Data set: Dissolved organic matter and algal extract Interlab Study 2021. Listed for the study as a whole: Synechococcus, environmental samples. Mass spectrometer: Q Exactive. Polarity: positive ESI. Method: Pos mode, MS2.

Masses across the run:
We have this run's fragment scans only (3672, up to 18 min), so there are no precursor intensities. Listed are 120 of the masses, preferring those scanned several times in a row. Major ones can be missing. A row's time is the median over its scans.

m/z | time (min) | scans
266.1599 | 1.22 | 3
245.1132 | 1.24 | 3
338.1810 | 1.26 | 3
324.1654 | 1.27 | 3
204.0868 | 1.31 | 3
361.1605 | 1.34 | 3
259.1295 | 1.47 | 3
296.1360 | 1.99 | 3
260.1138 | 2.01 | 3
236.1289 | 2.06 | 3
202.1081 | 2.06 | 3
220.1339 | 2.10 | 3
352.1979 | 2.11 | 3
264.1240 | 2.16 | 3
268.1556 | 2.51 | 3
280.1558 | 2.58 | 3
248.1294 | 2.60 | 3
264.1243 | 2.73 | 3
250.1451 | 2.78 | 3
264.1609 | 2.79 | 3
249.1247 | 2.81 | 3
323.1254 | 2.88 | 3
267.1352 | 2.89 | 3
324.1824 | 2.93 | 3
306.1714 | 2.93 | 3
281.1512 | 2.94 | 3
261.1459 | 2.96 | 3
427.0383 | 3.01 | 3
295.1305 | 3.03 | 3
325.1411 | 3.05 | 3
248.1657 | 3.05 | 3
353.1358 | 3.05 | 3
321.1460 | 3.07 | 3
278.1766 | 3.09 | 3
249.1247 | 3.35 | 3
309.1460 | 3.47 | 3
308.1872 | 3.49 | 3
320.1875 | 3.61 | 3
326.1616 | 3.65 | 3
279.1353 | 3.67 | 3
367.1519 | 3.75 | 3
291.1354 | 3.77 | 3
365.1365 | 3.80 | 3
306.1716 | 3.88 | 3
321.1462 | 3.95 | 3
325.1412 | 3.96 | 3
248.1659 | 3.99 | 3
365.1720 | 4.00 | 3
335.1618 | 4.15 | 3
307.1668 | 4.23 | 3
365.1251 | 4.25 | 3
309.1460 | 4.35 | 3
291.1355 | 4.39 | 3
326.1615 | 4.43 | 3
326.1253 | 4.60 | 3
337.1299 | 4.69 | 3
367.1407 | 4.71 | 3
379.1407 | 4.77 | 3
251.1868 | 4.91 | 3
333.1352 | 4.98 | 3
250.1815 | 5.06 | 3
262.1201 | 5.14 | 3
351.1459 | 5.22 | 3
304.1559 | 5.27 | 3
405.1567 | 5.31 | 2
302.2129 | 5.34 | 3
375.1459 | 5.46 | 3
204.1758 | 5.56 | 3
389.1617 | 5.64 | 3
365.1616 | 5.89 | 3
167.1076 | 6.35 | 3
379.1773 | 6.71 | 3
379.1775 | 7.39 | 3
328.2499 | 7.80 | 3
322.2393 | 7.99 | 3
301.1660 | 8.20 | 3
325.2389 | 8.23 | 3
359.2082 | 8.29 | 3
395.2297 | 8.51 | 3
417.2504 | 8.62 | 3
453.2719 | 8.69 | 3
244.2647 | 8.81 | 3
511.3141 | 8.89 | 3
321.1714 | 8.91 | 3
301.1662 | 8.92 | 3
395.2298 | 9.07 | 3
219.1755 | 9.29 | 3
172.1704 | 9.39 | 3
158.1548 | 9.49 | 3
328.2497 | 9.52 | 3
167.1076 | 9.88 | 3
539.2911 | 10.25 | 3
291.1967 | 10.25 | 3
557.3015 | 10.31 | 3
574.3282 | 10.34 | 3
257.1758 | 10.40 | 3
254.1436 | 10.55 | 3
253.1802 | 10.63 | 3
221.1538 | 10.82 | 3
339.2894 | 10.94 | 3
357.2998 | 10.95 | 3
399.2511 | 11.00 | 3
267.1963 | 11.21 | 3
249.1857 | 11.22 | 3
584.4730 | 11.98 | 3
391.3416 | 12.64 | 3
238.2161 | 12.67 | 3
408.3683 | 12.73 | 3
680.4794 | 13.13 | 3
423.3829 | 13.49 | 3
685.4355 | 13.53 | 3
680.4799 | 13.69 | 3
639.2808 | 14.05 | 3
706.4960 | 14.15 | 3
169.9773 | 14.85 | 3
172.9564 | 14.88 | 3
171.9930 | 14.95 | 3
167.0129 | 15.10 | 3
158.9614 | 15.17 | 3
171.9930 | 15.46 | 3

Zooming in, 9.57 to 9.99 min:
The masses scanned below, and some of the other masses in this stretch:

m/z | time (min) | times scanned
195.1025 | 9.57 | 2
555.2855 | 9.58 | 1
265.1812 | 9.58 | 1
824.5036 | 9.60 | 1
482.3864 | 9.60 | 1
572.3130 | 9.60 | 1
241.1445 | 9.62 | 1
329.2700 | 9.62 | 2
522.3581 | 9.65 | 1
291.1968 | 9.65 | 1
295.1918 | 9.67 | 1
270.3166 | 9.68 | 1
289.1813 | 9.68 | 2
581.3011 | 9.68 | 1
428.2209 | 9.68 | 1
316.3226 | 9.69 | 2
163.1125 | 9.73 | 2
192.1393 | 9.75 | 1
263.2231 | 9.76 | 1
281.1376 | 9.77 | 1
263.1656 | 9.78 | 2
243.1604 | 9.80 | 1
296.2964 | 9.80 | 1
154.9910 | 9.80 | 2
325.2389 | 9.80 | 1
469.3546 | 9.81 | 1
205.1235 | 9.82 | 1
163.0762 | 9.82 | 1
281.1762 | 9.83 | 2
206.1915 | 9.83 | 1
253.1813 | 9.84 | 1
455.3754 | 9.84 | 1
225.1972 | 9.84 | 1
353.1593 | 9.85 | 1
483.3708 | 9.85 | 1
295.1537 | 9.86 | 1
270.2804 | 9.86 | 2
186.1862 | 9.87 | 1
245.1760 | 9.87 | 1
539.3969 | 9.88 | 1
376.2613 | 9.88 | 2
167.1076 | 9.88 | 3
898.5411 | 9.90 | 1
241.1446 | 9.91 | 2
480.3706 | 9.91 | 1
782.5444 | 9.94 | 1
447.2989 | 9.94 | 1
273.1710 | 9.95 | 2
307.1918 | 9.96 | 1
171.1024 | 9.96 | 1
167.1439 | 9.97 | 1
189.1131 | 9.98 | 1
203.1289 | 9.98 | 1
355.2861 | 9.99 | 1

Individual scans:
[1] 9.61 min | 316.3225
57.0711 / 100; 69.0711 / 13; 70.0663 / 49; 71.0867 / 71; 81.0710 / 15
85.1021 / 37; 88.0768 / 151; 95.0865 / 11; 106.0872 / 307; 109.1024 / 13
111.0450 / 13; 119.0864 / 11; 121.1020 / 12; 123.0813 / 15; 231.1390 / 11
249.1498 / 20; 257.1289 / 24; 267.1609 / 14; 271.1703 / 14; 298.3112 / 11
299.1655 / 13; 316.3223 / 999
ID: Composition C19H42NO2+; not identified further. Estimated probability 1.00.
Annotated peaks:
- 316.3223 precursor
- 109.1024 C8H13+
- 85.1021 C6H13+
- 81.0710 C6H9+
- 71.0867 C5H11+
- 69.0711 C5H9+
- 57.0711 C4H9+

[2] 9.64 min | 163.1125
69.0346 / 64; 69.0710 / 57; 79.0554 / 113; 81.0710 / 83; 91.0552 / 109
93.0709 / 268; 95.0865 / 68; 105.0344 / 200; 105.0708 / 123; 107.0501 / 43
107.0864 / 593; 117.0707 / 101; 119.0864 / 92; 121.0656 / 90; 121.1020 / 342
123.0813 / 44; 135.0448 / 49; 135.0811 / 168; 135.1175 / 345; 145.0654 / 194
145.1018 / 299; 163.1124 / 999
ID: Composition C11H15O+; not identified further. Estimated probability 1.00.
Annotated peaks:
- 163.1124 precursor
- 145.1018 C11H13+ (loss of H2O)
- 135.1175 C10H15+ (loss of CO)
- 121.0656 C8H9O+ (loss of C3H6)
- 119.0864 C9H11+ (loss of C2H4O)
- 117.0707 C9H9+ (loss of C2H6O)
- 107.0864 C8H11+ (loss of C3H4O)
- 107.0501 C7H7O+ (loss of C4H8)
- 105.0708 C8H9+ (loss of C3H6O)
- 105.0344 C7H5O+ (loss of C4H10)
- 95.0865 C7H11+ (loss of C4H4O)
- 93.0709 C7H9+ (loss of C4H6O)
- 91.0552 C7H7+ (loss of C4H8O)
- 81.0710 C6H9+ (loss of C5H6O)
- 79.0554 C6H7+ (loss of C5H8O)
- 69.0710 C5H9+ (loss of C6H6O)
- 69.0346 C4H5O+ (loss of C7H10)

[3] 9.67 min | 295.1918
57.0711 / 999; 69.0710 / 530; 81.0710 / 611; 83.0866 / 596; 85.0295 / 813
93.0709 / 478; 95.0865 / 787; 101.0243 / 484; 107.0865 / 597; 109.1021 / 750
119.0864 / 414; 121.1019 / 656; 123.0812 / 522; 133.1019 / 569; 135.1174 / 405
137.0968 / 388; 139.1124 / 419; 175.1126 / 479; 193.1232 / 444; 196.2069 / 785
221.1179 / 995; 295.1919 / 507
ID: Composition C17H27O4+; not identified further. Estimated probability 0.99.
Annotated peaks:
- 295.1919 precursor
- 221.1179 C13H17O3+ (loss of C4H10O)
- 193.1232 C12H17O2+ (loss of C5H10O2)
- 175.1126 C12H15O+ (loss of C5H12O3)
- 139.1124 C9H15O+ (loss of C8H12O3)
- 137.0968 C9H13O+ (loss of C8H14O3)
- 135.1174 C10H15+ (loss of C7H12O4)
- 119.0864 C9H11+ (loss of C8H16O4)
- 109.1021 C8H13+ (loss of C9H14O4)
- 107.0865 C8H11+ (loss of C9H16O4)
- 101.0243 C4H5O3+ (loss of C13H22O)
- 95.0865 C7H11+
- 93.0709 C7H9+
- 85.0295 C4H5O2+
- 83.0866 C6H11+
- 81.0710 C6H9+
- 69.0710 C5H9+
- 57.0711 C4H9+

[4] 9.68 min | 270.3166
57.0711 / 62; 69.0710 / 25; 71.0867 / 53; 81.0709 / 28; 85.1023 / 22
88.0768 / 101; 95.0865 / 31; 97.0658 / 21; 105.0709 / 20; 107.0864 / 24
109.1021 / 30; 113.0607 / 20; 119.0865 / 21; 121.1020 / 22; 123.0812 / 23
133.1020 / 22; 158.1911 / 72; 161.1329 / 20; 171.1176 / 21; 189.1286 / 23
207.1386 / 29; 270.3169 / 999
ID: Best ion formula, uncertain: C18H40N+.

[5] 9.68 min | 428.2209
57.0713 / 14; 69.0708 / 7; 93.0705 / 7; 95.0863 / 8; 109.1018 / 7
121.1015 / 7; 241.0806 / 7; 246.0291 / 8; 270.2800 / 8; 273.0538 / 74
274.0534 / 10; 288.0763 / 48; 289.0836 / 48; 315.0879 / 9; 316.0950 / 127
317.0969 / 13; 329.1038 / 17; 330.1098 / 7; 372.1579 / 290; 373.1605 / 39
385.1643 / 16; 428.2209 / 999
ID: Formula candidates: C23H30N3O5+, score 0.15. Precursor loses C4H8 to 372.1579.

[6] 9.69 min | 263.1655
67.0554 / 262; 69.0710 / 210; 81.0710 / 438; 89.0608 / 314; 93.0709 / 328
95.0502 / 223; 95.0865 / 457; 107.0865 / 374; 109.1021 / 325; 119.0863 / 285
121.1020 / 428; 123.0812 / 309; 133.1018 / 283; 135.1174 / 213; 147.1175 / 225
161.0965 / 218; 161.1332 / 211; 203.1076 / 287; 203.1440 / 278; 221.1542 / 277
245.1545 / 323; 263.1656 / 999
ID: Composition C16H23O3+; not identified further. Estimated probability 1.00.
Annotated peaks:
- 263.1656 precursor
- 245.1545 C16H21O2+ (loss of H2O)
- 221.1542 C14H21O2+ (loss of C2H2O)
- 203.1440 C14H19O+ (loss of C2H4O2)
- 203.1076 C13H15O2+ (loss of C3H8O)
- 161.1332 C12H17+ (loss of C4H6O3)
- 161.0965 C11H13O+ (loss of C5H10O2)
- 147.1175 C11H15+ (loss of C5H8O3)
- 135.1174 C10H15+ (loss of C6H8O3)
- 119.0863 C9H11+ (loss of C7H12O3)
- 109.1021 C8H13+ (loss of C8H10O3)
- 107.0865 C8H11+ (loss of C8H12O3)
- 95.0865 C7H11+ (loss of C9H12O3)
- 95.0502 C6H7O+ (loss of C10H16O2)
- 93.0709 C7H9+ (loss of C9H14O3)
- 81.0710 C6H9+ (loss of C10H14O3)
- 69.0710 C5H9+ (loss of C11H14O3)
- 67.0554 C5H7+ (loss of C11H16O3)

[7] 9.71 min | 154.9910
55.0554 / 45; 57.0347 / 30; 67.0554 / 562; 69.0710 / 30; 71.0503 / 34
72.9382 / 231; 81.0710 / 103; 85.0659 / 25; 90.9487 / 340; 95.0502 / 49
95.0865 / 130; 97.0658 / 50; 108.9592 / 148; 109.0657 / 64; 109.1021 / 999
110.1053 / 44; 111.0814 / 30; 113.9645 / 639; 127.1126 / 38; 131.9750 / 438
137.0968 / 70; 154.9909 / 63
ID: Likely iron adduct ion: FeC4H7N2O+. Estimated probability 0.95.

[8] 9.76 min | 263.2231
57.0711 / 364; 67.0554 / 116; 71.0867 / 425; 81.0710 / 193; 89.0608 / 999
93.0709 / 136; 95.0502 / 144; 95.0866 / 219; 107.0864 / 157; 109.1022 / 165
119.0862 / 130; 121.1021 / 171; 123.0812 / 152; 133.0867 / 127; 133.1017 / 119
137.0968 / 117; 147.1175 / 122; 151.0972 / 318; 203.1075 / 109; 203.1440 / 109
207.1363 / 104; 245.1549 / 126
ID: [M+H]+ of C14H30O4; a weak lead is 2-[2-(2-octoxyethoxy)ethoxy]ethanol, CCCCCCCCOCCOCCOCCO or something close to it. Estimated probability 0.51. Class: Organooxygen compounds.
Annotated peaks:
- 151.0972 C6H15O4+ (loss of C8H16)
- 147.1175 C11H15+
- 137.0968 C9H13O+
- 119.0862 C9H11+
- 109.1022 C8H13+
- 107.0864 C8H11+
- 95.0866 C7H11+
- 95.0502 C6H7O+
- 93.0709 C7H9+
- 81.0710 C6H9+
- 71.0867 C5H11+ (loss of C9H20O4)
- 67.0554 C5H7+
- 57.0711 C4H9+
Ranked candidates for C14H30O4 [M+H]+:
- 2-[2-(2-octoxyethoxy)ethoxy]ethanol, CCCCCCCCOCCOCCOCCO (0.37)
- other (0.63)

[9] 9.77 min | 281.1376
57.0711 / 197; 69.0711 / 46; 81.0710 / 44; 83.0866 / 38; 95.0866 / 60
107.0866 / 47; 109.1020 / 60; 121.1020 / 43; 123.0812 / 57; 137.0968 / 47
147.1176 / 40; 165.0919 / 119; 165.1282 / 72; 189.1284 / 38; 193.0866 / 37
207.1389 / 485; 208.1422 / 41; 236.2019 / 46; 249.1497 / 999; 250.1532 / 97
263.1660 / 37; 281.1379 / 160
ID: Best ion formula, uncertain: C13H22NaO5+. This ion alone may not settle the call.

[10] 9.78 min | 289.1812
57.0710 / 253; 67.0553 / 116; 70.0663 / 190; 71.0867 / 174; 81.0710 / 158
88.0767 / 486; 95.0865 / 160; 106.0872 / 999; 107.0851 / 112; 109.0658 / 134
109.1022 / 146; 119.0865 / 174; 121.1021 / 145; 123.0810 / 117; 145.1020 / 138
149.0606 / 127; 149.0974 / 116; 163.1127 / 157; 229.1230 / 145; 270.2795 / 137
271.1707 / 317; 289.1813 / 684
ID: Precursor loses H2O to 271.1707. Fragments with one fitting formula: 149.0974 C10H13O+, 145.1020 C11H13+, 119.0865 C9H11+, 109.1022 C8H13+, 109.0658 C7H9O+, 95.0865 C7H11+, 88.0767 C4H10NO+, 81.0710 C6H9+, 71.0867 C5H11+, 70.0663 C4H8N+, 67.0553 C5H7+, 57.0710 C4H9+. Commonly read as 70.0663 (proline immonium), though other structures fit.

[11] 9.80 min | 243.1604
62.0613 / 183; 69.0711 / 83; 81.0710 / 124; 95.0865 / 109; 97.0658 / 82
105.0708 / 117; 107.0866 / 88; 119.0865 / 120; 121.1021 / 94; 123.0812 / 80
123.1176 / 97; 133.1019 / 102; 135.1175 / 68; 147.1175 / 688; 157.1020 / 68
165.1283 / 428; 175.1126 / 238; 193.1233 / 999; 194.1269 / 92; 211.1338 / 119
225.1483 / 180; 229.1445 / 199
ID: A weak lead: FA 12:2;O2 methyl ester, C13H22O4, [M+H]+. Estimated probability 0.52.
Annotated peaks:
- 229.1445 C12H21O4+ (loss of CH2)
- 211.1338 C12H19O3+ (loss of CH4O)
- 193.1233 C12H17O2+
- 175.1126 C12H15O+
- 165.1283 C11H17O+ (loss of C2H6O3)
- 157.1020 C12H13+
- 147.1175 C11H15+
- 135.1175 C10H15+ (loss of C3H8O4)
- 123.1176 C9H15+ (loss of C4H8O4)
- 119.0865 C9H11+
- 107.0866 C8H11+ (loss of C5H12O4)
- 105.0708 C8H9+
- 97.0658 C6H9O+ (loss of C7H14O3)
- 95.0865 C7H11+ (loss of C6H12O4)
- 81.0710 C6H9+ (loss of C7H14O4)
- 69.0711 C5H9+ (loss of C8H14O4)

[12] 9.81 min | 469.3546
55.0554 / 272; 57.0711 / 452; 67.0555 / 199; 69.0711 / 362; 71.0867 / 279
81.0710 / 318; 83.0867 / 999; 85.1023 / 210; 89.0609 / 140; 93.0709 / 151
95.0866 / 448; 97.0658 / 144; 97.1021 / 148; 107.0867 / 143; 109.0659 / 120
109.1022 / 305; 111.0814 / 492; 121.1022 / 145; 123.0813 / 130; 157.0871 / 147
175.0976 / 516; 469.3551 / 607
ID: Best ion formula, uncertain: C27H49O6+. Estimated probability 0.88.
Annotated peaks:
- 469.3551 precursor
- 175.0976 C8H15O4+
- 157.0871 C8H13O3+
- 111.0814 C7H11O+
- 109.1022 C8H13+
- 109.0659 C7H9O+
- 107.0867 C8H11+
- 97.1021 C7H13+
- 97.0658 C6H9O+
- 95.0866 C7H11+
- 93.0709 C7H9+
- 85.1023 C6H13+
- 83.0867 C6H11+
- 81.0710 C6H9+
- 71.0867 C5H11+
- 69.0711 C5H9+
- 67.0555 C5H7+
- 57.0711 C4H9+
- 55.0554 C4H7+

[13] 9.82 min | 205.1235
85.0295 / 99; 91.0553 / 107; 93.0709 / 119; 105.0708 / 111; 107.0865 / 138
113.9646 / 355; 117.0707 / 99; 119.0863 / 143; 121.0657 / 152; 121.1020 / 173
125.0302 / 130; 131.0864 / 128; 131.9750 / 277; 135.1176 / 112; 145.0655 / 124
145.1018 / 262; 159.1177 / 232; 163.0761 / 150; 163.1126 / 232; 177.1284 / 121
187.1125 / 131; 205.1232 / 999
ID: Composition C13H17O2+; not identified further. Estimated probability 1.00.
Annotated peaks:
- 205.1232 precursor
- 187.1125 C13H15O+ (loss of H2O)
- 177.1284 C12H17O+ (loss of CO)
- 163.1126 C11H15O+ (loss of C2H2O)
- 163.0761 C10H11O2+ (loss of C3H6)
- 159.1177 C12H15+ (loss of CH2O2)
- 145.1018 C11H13+ (loss of C2H4O2)
- 145.0655 C10H9O+ (loss of C3H8O)
- 135.1176 C10H15+ (loss of C3H2O2)
- 131.0864 C10H11+ (loss of C3H6O2)
- 121.0657 C8H9O+ (loss of C5H8O)
- 119.0863 C9H11+ (loss of C4H6O2)
- 117.0707 C9H9+ (loss of C4H8O2)
- 107.0865 C8H11+ (loss of C5H6O2)
- 105.0708 C8H9+ (loss of C5H8O2)
- 93.0709 C7H9+ (loss of C6H8O2)
- 91.0553 C7H7+ (loss of C6H10O2)
- 85.0295 C4H5O2+ (loss of C9H12)

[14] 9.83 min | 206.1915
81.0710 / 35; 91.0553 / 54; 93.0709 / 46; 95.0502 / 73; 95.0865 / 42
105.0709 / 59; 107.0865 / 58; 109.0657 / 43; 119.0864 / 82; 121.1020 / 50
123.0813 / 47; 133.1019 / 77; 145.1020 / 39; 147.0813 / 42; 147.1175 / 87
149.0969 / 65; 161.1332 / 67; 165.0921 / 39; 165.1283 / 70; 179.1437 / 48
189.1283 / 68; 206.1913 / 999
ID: Composition C14H24N+; not identified further.

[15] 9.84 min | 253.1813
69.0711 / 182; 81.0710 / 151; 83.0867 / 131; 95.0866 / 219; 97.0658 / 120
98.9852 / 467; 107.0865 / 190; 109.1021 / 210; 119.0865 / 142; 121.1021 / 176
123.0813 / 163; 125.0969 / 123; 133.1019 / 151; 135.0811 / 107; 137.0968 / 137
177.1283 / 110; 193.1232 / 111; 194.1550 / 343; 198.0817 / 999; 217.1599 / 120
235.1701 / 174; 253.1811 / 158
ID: Likely formula C15H24O3 ([M+H]+, ion C15H25O3+). Estimated probability 0.87.
Annotated peaks:
- 253.1811 precursor
- 235.1701 C15H23O2+ (loss of H2O)
- 217.1599 C15H21O+ (loss of 2 H2O)
- 193.1232 C12H17O2+ (loss of C3H8O)
- 177.1283 C12H17O+ (loss of C3H8O2)
- 137.0968 C9H13O+ (loss of C6H12O2)
- 125.0969 C8H13O+ (loss of C7H12O2)
- 119.0865 C9H11+ (loss of C6H14O3)
- 109.1021 C8H13+ (loss of C7H12O3)
- 107.0865 C8H11+ (loss of C7H14O3)
- 97.0658 C6H9O+ (loss of C9H16O2)
- 95.0866 C7H11+ (loss of C8H14O3)
- 83.0867 C6H11+ (loss of C9H14O3)
- 81.0710 C6H9+ (loss of C9H16O3)
- 69.0711 C5H9+ (loss of C10H16O3)

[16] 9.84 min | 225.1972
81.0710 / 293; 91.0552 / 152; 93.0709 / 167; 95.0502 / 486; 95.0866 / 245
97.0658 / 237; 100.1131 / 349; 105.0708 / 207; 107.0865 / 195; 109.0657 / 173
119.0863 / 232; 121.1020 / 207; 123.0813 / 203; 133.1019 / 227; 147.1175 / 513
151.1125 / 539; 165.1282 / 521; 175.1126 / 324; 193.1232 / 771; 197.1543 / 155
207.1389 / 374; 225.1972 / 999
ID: Composition C13H25N2O+; not identified further. A better scan would help confirm this. Estimated probability 0.98.
Annotated peaks:
- 225.1972 precursor
- 165.1282 C11H17O+ (loss of C2H8N2)
- 151.1125 C10H15O+ (loss of C3H10N2)
- 147.1175 C11H15+
- 119.0863 C9H11+
- 109.0657 C7H9O+ (loss of C6H16N2)
- 107.0865 C8H11+ (loss of C5H14N2O)
- 105.0708 C8H9+
- 100.1131 C6H14N+ (loss of C7H11NO)
- 97.0658 C6H9O+ (loss of C7H16N2)
- 95.0866 C7H11+ (loss of C6H14N2O)
- 95.0502 C6H7O+ (loss of C7H18N2)
- 93.0709 C7H9+ (loss of C6H16N2O)
- 91.0552 C7H7+
- 81.0710 C6H9+ (loss of C7H16N2O)

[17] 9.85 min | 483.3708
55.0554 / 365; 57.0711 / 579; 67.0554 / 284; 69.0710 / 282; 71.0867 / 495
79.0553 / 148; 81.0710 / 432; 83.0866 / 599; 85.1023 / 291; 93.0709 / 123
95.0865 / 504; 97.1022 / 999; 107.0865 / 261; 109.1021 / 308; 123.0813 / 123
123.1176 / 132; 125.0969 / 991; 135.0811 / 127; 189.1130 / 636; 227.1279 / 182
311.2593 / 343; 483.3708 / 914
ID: Formula candidates: C28H51O6+, score 0.78. If right, neutral C28H50O6, [M+H]+. Assuming C28H51O6+: fragments: 311.2593 C19H35O3+, 227.1279 C12H19O4+, 189.1130 C9H17O4+, 125.0969 C8H13O+, 123.1176 C9H15+, 109.1021 C8H13+, 107.0865 C8H11+, 97.1022 C7H13+, 95.0865 C7H11+, 93.0709 C7H9+, 85.1023 C6H13+, 83.0866 C6H11+, 81.0710 C6H9+, 79.0553 C6H7+, 71.0867 C5H11+, 69.0710 C5H9+, 67.0554 C5H7+, 57.0711 C4H9+, 55.0554 C4H7+.

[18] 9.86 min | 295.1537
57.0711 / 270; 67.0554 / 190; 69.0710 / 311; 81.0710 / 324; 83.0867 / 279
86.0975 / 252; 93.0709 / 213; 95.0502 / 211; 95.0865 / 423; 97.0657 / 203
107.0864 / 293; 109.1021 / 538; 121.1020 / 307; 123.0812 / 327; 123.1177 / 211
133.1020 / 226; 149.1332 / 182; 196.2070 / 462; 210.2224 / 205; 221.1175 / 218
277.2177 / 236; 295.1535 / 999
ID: Fragments with one fitting formula: 149.1332 C11H17+, 123.1177 C9H15+, 109.1021 C8H13+, 107.0864 C8H11+, 97.0657 C6H9O+, 95.0865 C7H11+, 95.0502 C6H7O+, 93.0709 C7H9+, 86.0975 C5H12N+, 83.0867 C6H11+, 81.0710 C6H9+, 69.0710 C5H9+, 67.0554 C5H7+, 57.0711 C4H9+. Commonly read as 86.0975 (leucine or isoleucine immonium), though other structures fit.

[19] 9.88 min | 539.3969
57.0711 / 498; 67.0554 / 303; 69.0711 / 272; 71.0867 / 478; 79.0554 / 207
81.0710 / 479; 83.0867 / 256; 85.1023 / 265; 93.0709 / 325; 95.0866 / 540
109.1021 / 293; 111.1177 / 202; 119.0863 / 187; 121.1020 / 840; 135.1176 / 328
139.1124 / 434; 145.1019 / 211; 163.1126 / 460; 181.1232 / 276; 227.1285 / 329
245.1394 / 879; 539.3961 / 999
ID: Best ion formula, uncertain: C31H55O7+. Estimated probability 0.67.
Annotated peaks:
- 539.3961 precursor
- 245.1394 C12H21O5+
- 227.1285 C12H19O4+
- 181.1232 C11H17O2+
- 163.1126 C11H15O+
- 145.1019 C11H13+
- 139.1124 C9H15O+
- 135.1176 C10H15+
- 119.0863 C9H11+
- 111.1177 C8H15+
- 109.1021 C8H13+
- 95.0866 C7H11+
- 93.0709 C7H9+
- 85.1023 C6H13+
- 83.0867 C6H11+
- 81.0710 C6H9+
- 79.0554 C6H7+
- 71.0867 C5H11+
- 69.0711 C5H9+
- 67.0554 C5H7+
- 57.0711 C4H9+

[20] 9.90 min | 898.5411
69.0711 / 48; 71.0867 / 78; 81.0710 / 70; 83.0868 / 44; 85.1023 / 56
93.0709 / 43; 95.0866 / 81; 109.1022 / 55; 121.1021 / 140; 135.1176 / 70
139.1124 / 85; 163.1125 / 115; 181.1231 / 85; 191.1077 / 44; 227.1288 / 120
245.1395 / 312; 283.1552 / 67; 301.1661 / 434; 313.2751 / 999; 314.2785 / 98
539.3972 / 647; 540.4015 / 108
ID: Likely formula C43H76O18 ([M+NH4]+, ion C43H80NO18+). Estimated probability 0.79.
Annotated peaks:
- 539.3972 C31H55O7+
- 313.2751 C19H37O3+
- 301.1661 C15H25O6+
- 283.1552 C15H23O5+
- 245.1395 C12H21O5+
- 227.1288 C12H19O4+
- 191.1077 C12H15O2+
- 181.1231 C11H17O2+
- 163.1125 C11H15O+
- 139.1124 C9H15O+
- 135.1176 C10H15+
- 109.1022 C8H13+
- 95.0866 C7H11+
- 93.0709 C7H9+
- 85.1023 C6H13+
- 83.0868 C6H11+
- 81.0710 C6H9+
- 71.0867 C5H11+
- 69.0711 C5H9+

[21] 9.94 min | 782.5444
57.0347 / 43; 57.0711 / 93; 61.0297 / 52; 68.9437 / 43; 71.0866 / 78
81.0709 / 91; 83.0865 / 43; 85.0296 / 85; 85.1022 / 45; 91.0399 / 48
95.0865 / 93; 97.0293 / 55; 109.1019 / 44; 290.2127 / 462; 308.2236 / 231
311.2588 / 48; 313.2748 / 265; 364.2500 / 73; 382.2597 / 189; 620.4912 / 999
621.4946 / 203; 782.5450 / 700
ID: Precursor loses C6H10O5 to 620.4912. Fragments with one fitting formula: 97.0293 C5H5O2+, 95.0865 C7H11+, 85.0296 C4H5O2+, 81.0709 C6H9+, 71.0866 C5H11+, 61.0297 C2H5O2+, 57.0711 C4H9+.

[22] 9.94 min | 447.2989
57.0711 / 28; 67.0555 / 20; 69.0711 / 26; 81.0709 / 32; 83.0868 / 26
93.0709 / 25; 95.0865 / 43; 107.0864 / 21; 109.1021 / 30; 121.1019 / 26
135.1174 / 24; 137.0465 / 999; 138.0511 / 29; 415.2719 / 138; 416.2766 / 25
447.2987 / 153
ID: Formula candidates: C24H39N4O4+, score 0.11. Precursor loses CH4O to 415.2719.

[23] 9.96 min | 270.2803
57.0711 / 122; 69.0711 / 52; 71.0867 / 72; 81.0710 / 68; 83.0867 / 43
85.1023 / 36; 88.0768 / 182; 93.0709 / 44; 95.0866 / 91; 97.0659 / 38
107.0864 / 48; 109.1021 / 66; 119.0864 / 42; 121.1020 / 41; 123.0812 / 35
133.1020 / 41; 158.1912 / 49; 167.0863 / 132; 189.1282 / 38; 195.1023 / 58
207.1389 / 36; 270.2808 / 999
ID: Likely formula C17H35NO ([M+H]+, ion C17H36NO+). Estimated probability 0.84.
Annotated peaks:
- 270.2808 precursor
- 158.1912 C10H24N+ (loss of C7H12O)
- 109.1021 C8H13+
- 107.0864 C8H11+
- 97.0659 C6H9O+
- 95.0866 C7H11+
- 93.0709 C7H9+
- 88.0768 C4H10NO+ (loss of C13H26)
- 85.1023 C6H13+ (loss of C11H23NO)
- 83.0867 C6H11+ (loss of C11H25NO)
- 81.0710 C6H9+
- 71.0867 C5H11+ (loss of C12H25NO)
- 69.0711 C5H9+
- 57.0711 C4H9+

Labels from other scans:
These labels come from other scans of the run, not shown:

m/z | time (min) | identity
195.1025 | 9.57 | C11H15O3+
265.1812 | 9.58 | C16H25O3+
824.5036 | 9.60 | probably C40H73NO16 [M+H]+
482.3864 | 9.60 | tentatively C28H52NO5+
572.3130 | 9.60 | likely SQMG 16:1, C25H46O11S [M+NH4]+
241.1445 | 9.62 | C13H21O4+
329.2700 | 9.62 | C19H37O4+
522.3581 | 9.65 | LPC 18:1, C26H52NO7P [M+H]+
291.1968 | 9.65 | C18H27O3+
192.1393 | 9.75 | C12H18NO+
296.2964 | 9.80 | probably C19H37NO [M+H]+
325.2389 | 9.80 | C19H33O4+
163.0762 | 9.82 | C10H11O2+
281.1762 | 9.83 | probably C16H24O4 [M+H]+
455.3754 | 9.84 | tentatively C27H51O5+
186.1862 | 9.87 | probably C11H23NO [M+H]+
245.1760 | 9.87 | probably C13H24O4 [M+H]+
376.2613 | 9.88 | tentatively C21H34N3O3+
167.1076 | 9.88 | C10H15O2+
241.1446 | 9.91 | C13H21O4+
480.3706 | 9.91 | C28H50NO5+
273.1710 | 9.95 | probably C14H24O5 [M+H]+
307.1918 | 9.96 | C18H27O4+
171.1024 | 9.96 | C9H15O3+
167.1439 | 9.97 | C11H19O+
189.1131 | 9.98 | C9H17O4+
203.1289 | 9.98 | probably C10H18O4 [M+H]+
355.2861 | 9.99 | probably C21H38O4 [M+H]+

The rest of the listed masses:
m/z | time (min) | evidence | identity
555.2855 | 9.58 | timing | probably [M+H]+ of the molecule that gives 572.3130 (likely SQMG 16:1)
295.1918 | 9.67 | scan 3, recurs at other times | C17H27O4+ (perhaps background, or a peak's tail)
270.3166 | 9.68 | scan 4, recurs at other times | tentatively C18H40N+ (perhaps background, or a peak's tail)
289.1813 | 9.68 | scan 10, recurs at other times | unlabelled (perhaps background, or a peak's tail)
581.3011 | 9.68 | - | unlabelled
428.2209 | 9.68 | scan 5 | unlabelled
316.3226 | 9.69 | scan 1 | C19H42NO2+
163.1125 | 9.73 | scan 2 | C11H15O+
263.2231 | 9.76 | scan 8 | tentatively 2-[2-(2-octoxyethoxy)ethoxy]ethanol or an isomer, C14H30O4 [M+H]+, usually a lab contaminant
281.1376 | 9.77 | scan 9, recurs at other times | tentatively C13H22NaO5+ (perhaps background, or a peak's tail)
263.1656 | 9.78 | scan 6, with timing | probably [M+H-H2O]+ of the molecule that gives 281.1762 (C16H24O4)
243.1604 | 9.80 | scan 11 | tentatively FA 12:2;O2 methyl ester, C13H22O4 [M+H]+
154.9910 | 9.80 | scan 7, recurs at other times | probably an iron adduct ion (perhaps background, or a peak's tail)
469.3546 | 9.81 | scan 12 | tentatively C27H49O6+
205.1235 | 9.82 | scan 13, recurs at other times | C13H17O2+ (perhaps background, or a peak's tail)
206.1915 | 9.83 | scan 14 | probably C14H24N+
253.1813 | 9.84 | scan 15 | probably C15H24O3 [M+H]+
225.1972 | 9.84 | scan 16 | probably C13H25N2O+
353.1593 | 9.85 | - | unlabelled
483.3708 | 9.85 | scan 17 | unlabelled
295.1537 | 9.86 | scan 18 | unlabelled
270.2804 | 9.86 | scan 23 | probably C17H35NO [M+H]+
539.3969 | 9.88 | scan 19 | tentatively C31H55O7+
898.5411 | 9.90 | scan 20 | probably C43H76O18 [M+NH4]+
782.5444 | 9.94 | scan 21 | unlabelled
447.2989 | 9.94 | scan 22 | unlabelled

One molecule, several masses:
- At 9.60 min, 2 masses probably come from one molecule, likely SQMG 16:1 (C25H46O11S): 572.3130 [M+NH4]+ and 555.2855 [M+H]+.
- At 9.83 min, 2 masses probably come from one molecule, C16H24O4: 281.1762 [M+H]+ and 263.1656 [M+H-H2O]+.